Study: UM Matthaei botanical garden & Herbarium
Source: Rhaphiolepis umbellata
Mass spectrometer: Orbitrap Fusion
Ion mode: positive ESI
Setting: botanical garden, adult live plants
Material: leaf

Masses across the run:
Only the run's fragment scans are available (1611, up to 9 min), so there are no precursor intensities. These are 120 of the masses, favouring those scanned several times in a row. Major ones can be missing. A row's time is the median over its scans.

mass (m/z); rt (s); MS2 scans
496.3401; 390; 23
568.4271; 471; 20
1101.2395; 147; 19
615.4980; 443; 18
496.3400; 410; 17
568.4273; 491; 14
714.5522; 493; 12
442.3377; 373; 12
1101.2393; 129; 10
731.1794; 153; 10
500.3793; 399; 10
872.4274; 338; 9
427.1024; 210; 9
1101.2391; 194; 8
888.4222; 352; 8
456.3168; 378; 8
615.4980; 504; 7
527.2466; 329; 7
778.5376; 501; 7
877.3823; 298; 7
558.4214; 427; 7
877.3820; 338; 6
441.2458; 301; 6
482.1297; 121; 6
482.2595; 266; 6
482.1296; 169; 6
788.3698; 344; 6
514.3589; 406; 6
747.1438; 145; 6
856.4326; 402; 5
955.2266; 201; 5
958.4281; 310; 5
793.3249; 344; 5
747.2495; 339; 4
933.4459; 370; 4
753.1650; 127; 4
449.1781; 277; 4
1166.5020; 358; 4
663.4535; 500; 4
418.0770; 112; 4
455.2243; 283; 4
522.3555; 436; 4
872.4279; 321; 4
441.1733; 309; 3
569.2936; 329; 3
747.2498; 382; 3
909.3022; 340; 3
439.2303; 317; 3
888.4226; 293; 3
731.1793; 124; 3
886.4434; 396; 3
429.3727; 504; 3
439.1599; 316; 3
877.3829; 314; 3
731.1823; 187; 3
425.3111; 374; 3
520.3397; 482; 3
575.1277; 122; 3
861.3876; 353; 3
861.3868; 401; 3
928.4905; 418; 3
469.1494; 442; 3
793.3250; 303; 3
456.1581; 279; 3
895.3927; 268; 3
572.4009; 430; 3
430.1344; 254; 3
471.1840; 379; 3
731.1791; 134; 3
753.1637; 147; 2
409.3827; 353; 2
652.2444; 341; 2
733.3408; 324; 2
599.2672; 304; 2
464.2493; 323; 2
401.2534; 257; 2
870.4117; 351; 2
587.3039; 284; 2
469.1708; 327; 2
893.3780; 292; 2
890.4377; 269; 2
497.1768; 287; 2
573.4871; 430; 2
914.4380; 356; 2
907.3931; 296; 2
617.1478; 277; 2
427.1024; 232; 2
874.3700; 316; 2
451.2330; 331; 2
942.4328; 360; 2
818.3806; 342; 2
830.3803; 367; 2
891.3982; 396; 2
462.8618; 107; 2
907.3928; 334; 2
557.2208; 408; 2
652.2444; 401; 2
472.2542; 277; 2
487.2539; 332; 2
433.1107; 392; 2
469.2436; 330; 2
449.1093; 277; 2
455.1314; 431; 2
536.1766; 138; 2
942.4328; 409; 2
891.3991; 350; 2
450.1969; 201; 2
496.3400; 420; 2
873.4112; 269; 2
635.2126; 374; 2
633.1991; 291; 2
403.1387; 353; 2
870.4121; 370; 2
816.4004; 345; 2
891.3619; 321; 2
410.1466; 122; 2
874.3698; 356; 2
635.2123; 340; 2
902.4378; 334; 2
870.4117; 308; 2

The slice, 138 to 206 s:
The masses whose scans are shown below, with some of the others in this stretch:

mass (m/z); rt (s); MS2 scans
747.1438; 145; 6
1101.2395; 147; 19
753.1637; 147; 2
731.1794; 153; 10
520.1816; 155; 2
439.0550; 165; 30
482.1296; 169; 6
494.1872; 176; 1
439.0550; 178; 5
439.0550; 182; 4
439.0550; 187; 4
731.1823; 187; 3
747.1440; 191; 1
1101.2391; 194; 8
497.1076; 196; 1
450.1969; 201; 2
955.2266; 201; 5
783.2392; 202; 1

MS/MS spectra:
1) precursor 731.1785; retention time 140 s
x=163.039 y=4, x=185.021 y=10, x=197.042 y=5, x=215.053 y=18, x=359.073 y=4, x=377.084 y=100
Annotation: Ion formula C32H36NaO18+; adduct and structure open. Likely class: Organooxygen compounds.
Peak formulas, by exact mass: m/z 163.039 C9H7O3+ | m/z 185.021 C9H6NaO3+ | m/z 197.042 C7H10NaO5+ | m/z 215.053 C7H12NaO6+ | m/z 359.073 C16H16NaO8+ | m/z 377.084 C16H18NaO9+

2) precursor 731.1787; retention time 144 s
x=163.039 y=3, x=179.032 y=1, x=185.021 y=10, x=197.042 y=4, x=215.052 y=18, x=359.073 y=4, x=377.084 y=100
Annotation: Ion formula C32H36NaO18+; adduct and structure open. Likely class: Organooxygen compounds.
Peak formulas, by exact mass: m/z 185.021 C9H6NaO3+ | m/z 215.052 C7H12NaO6+ | m/z 377.084 C16H18NaO9+

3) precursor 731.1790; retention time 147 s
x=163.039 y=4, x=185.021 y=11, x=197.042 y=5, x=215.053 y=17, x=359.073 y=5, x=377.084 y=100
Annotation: Ion formula C32H36NaO18+; adduct and structure open. Likely class: Organooxygen compounds.
Peak formulas, by exact mass: m/z 163.039 C9H7O3+ | m/z 185.021 C9H6NaO3+ | m/z 197.042 C7H10NaO5+ | m/z 215.053 C7H12NaO6+ | m/z 359.073 C16H16NaO8+ | m/z 377.084 C16H18NaO9+

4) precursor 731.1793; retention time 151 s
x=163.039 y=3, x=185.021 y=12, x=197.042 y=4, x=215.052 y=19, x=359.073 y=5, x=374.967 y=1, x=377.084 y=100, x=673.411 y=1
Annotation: Ion formula C32H36NaO18+; adduct and structure open. Likely class: Organooxygen compounds.
Peak formulas, by exact mass: m/z 185.021 C9H6NaO3+ | m/z 215.052 C7H12NaO6+ | m/z 377.084 C16H18NaO9+

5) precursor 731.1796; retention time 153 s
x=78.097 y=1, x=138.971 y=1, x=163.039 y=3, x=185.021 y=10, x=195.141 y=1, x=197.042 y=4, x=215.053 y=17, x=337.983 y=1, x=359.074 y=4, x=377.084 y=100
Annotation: Ion formula C32H36NaO18+; adduct and structure open. Likely class: Organooxygen compounds.
Peak formulas, by exact mass: m/z 185.021 C9H6NaO3+ | m/z 215.053 C7H12NaO6+ | m/z 359.074 C16H16NaO8+ | m/z 377.084 C16H18NaO9+

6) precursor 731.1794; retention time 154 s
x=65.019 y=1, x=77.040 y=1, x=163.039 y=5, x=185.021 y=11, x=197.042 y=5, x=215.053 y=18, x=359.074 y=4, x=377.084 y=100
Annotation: Ion formula C32H36NaO18+; adduct and structure open.
Peak formulas, by exact mass: m/z 163.039 C9H7O3+ | m/z 185.021 C9H6NaO3+ | m/z 197.042 C7H10NaO5+ | m/z 215.053 C7H12NaO6+ | m/z 359.074 C16H16NaO8+ | m/z 377.084 C16H18NaO9+

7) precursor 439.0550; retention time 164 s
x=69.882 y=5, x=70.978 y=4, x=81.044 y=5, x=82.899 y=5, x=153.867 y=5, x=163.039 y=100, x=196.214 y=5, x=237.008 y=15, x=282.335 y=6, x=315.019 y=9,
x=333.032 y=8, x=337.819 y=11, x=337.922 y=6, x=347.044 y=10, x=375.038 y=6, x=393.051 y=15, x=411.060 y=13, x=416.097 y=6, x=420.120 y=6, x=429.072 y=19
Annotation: Probably not a sample metabolite as such: calcium adduct ion, CaC17H19O11+.

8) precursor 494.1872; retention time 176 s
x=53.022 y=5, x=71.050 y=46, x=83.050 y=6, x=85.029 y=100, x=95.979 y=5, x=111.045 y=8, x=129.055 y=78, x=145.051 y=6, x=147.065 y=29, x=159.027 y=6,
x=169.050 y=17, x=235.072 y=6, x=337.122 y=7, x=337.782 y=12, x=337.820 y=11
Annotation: Tentatively COc1cc(C(=O)O)ccc1OC1OC(CO)C(O)C(O)C1OC1OC(C)C(O)C(O)C1O or a related isomer (C20H28O13, [M+NH4]+). Likely class: Tannins.
Peak formulas, by exact mass: m/z 71.050 C4H7O+ | m/z 83.050 C5H7O+ | m/z 85.029 C4H5O2+ | m/z 111.045 C6H7O2+ | m/z 129.055 C6H9O3+ | m/z 147.065 C6H11O4+ | m/z 169.050 C8H9O4+

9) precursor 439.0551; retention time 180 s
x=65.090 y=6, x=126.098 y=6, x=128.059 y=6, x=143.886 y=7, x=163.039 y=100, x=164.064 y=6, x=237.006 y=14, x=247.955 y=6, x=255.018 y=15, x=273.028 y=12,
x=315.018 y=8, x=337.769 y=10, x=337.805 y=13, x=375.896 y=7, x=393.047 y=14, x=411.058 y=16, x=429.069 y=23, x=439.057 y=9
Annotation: Probably not a sample metabolite as such: calcium adduct ion, CaC17H19O11+.

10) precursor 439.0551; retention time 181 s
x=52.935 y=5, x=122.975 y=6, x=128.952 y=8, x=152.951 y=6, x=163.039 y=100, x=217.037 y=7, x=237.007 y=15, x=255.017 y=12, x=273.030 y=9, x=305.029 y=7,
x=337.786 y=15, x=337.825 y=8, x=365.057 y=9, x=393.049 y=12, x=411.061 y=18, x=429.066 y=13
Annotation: Probably not a sample metabolite as such: calcium adduct ion, CaC17H19O11+.

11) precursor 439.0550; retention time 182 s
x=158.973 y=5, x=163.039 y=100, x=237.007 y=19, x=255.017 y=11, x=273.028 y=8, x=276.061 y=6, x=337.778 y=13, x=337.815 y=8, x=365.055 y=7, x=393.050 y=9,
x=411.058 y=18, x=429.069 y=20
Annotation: Probably not a sample metabolite as such: calcium adduct ion, CaC17H19O11+.

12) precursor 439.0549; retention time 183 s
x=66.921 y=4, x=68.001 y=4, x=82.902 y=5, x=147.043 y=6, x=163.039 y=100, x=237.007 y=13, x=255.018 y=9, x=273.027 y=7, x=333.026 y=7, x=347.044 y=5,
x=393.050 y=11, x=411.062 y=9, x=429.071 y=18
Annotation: Probably not a sample metabolite as such: calcium adduct ion, CaC17H19O11+.

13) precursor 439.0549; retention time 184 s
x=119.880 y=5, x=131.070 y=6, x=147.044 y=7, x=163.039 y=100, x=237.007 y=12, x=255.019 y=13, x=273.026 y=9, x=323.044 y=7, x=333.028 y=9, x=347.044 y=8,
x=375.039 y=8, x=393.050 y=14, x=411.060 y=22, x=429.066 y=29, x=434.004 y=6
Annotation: Probably not a sample metabolite as such: calcium adduct ion, CaC17H19O11+.

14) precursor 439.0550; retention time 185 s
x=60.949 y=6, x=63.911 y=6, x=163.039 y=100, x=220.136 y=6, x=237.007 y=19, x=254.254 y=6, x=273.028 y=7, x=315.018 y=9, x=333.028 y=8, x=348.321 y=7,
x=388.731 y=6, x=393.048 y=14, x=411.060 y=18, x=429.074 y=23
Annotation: Probably not a sample metabolite as such: calcium adduct ion, CaC17H19O11+.

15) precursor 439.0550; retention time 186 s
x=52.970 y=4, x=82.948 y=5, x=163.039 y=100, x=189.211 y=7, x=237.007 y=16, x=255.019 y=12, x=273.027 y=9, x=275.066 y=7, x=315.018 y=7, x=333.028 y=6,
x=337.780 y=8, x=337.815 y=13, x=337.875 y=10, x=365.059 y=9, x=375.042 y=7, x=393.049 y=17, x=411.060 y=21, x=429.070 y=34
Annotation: Probably not a sample metabolite as such: calcium adduct ion, CaC17H19O11+.

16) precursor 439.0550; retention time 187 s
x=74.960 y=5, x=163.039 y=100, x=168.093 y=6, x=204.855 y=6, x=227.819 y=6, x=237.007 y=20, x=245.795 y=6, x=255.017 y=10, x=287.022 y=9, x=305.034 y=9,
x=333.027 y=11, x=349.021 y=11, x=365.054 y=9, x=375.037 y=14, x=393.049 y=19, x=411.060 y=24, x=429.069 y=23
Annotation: Probably not a sample metabolite as such: calcium adduct ion, CaC17H19O11+.

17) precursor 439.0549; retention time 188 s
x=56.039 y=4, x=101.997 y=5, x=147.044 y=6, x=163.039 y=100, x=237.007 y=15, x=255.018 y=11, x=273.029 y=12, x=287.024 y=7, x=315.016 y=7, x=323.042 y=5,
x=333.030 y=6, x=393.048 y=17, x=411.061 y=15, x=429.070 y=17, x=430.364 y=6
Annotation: Probably not a sample metabolite as such: calcium adduct ion, CaC17H19O11+.

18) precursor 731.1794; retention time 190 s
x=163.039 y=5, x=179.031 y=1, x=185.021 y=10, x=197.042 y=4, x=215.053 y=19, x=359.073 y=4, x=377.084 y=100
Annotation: Ion formula C32H36NaO18+; adduct and structure open.
Peak formulas, by exact mass: m/z 163.039 C9H7O3+ | m/z 185.021 C9H6NaO3+ | m/z 197.042 C7H10NaO5+ | m/z 215.053 C7H12NaO6+ | m/z 359.073 C16H16NaO8+ | m/z 377.084 C16H18NaO9+

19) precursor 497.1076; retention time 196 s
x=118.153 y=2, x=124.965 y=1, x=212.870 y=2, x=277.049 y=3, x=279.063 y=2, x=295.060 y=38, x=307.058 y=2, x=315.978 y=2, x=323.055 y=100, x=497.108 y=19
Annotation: Ion formula C25H21O11+; adduct and structure open.
Peak formulas, by exact mass: m/z 295.060 C17H11O5+ | m/z 323.055 C18H11O6+ (loss of C7H10O5) | m/z 497.108 C25H21O11+ precursor

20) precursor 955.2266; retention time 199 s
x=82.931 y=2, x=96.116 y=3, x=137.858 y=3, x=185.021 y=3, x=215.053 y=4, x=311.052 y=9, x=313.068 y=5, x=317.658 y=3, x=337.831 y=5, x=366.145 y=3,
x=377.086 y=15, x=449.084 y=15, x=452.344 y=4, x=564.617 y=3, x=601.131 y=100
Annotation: Tentative composition C46H44NaO21+. Another ion of the same compound would help confirm this.
Peak formulas, by exact mass: m/z 311.052 C15H12NaO6+ | m/z 313.068 C15H14NaO6+ | m/z 449.084 C22H18NaO9+ | m/z 601.131 C30H26NaO12+

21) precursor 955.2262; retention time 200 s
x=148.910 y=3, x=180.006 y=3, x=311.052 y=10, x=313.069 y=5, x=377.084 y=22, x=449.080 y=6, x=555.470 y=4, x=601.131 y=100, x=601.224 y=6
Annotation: Tentative composition C46H44NaO21+. Another ion of the same compound would help confirm this.
Peak formulas, by exact mass: m/z 311.052 C15H12NaO6+ | m/z 313.069 C15H14NaO6+ | m/z 377.084 C16H18NaO9+ | m/z 601.131 C30H26NaO12+

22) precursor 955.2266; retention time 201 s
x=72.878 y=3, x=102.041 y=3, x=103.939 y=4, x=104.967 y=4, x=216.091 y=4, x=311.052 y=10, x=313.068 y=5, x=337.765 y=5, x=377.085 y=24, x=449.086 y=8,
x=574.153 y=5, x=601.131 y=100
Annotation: Tentative composition C46H44NaO21+. Another ion of the same compound would help confirm this.
Peak formulas, by exact mass: m/z 311.052 C15H12NaO6+ | m/z 313.068 C15H14NaO6+ | m/z 377.085 C16H18NaO9+ | m/z 601.131 C30H26NaO12+

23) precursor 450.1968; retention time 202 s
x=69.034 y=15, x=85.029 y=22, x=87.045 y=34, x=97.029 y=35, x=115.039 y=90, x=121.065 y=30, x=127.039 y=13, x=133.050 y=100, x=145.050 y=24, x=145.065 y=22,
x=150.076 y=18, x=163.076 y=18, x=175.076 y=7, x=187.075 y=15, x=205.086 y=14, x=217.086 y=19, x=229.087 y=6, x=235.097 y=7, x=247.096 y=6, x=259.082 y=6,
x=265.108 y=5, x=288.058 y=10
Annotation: osmanthuside H, OCC1(O)COC(OCC2OC(OCCc3ccc(O)cc3)C(O)C(O)C2O)C1O or a close isomer (C19H28O11, [M+NH4]+). Likely class: Phenols.
Peak formulas, by exact mass: m/z 69.034 C4H5O+ | m/z 85.029 C4H5O2+ | m/z 87.045 C4H7O2+ | m/z 97.029 C5H5O2+ | m/z 115.039 C5H7O3+ | m/z 121.065 C8H9O+ | m/z 127.039 C6H7O3+ | m/z 133.050 C5H9O4+ | m/z 145.050 C6H9O4+ | m/z 145.065 C10H9O+ | m/z 150.076 C5H12NO4+ | m/z 163.076 C10H11O2+ | m/z 175.076 C11H11O2+ | m/z 187.075 C12H11O2+ | m/z 205.086 C12H13O3+ | m/z 217.086 C13H13O3+ | m/z 229.087 C14H13O3+ | m/z 235.097 C13H15O4+ | m/z 247.096 C14H15O4+ | m/z 259.082 C11H15O7+ (loss of C8H17NO4) | m/z 288.058 C7H14NO11+ (loss of C12H18)

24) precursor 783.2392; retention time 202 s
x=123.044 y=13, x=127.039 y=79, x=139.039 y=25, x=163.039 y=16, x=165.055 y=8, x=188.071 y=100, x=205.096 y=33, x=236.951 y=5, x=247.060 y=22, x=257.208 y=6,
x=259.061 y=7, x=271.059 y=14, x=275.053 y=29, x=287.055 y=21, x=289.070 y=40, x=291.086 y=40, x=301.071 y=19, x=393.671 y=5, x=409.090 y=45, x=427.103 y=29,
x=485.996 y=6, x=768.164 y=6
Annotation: Tentative composition C41H39N2O14+.
Peak formulas, by exact mass: m/z 123.044 C7H7O2+ | m/z 127.039 C6H7O3+ | m/z 139.039 C7H7O3+ | m/z 163.039 C9H7O3+ | m/z 165.055 C9H9O3+ | m/z 188.071 C11H10NO2+ | m/z 247.060 C13H11O5+ | m/z 259.061 C14H11O5+ | m/z 287.055 C15H11O6+ | m/z 289.070 C15H13O6+ | m/z 291.086 C15H15O6+ | m/z 301.071 C16H13O6+ | m/z 409.090 C17H17N2O10+ | m/z 427.103 C22H19O9+

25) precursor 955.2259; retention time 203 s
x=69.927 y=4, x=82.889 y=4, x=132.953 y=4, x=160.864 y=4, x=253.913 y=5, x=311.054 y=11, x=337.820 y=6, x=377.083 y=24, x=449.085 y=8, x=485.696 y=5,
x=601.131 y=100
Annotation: Tentative composition C46H44NaO21+. Another ion of the same compound would help confirm this.
Peak formulas, by exact mass: m/z 311.054 C15H12NaO6+ | m/z 449.085 C22H18NaO9+ | m/z 601.131 C30H26NaO12+

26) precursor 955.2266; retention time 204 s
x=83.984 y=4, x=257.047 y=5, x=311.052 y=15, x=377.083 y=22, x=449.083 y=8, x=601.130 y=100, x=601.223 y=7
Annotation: Tentative composition C46H44NaO21+. Another ion of the same compound would help confirm this.
Peak formulas, by exact mass: m/z 311.052 C15H12NaO6+ | m/z 601.130 C30H26NaO12+

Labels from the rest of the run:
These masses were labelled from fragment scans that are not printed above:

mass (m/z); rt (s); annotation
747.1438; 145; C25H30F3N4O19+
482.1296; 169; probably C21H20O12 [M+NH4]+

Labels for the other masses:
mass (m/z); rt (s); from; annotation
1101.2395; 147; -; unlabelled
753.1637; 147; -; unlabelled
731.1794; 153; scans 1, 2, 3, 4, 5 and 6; C32H36NaO18+
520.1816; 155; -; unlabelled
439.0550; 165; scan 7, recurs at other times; probably a calcium adduct ion (perhaps background, or a peak's tail)
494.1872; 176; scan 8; tentatively COc1cc(C(=O)O)ccc1OC1OC(CO)C(O)C(O)C1OC1OC(C)C(O)C(O)C1O or an isomer, C20H28O13 [M+NH4]+
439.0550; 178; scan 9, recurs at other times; probably a calcium adduct ion (perhaps background, or a peak's tail)
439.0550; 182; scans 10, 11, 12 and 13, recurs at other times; probably a calcium adduct ion (perhaps background, or a peak's tail)
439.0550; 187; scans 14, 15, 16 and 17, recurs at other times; probably a calcium adduct ion (perhaps background, or a peak's tail)
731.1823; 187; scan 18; C32H36NaO18+
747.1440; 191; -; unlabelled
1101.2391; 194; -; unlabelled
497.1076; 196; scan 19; C25H21O11+
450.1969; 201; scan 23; osmanthuside H or an isomer, C19H28O11 [M+NH4]+
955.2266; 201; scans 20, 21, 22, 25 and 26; tentatively C46H44NaO21+
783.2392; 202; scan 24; tentatively C41H39N2O14+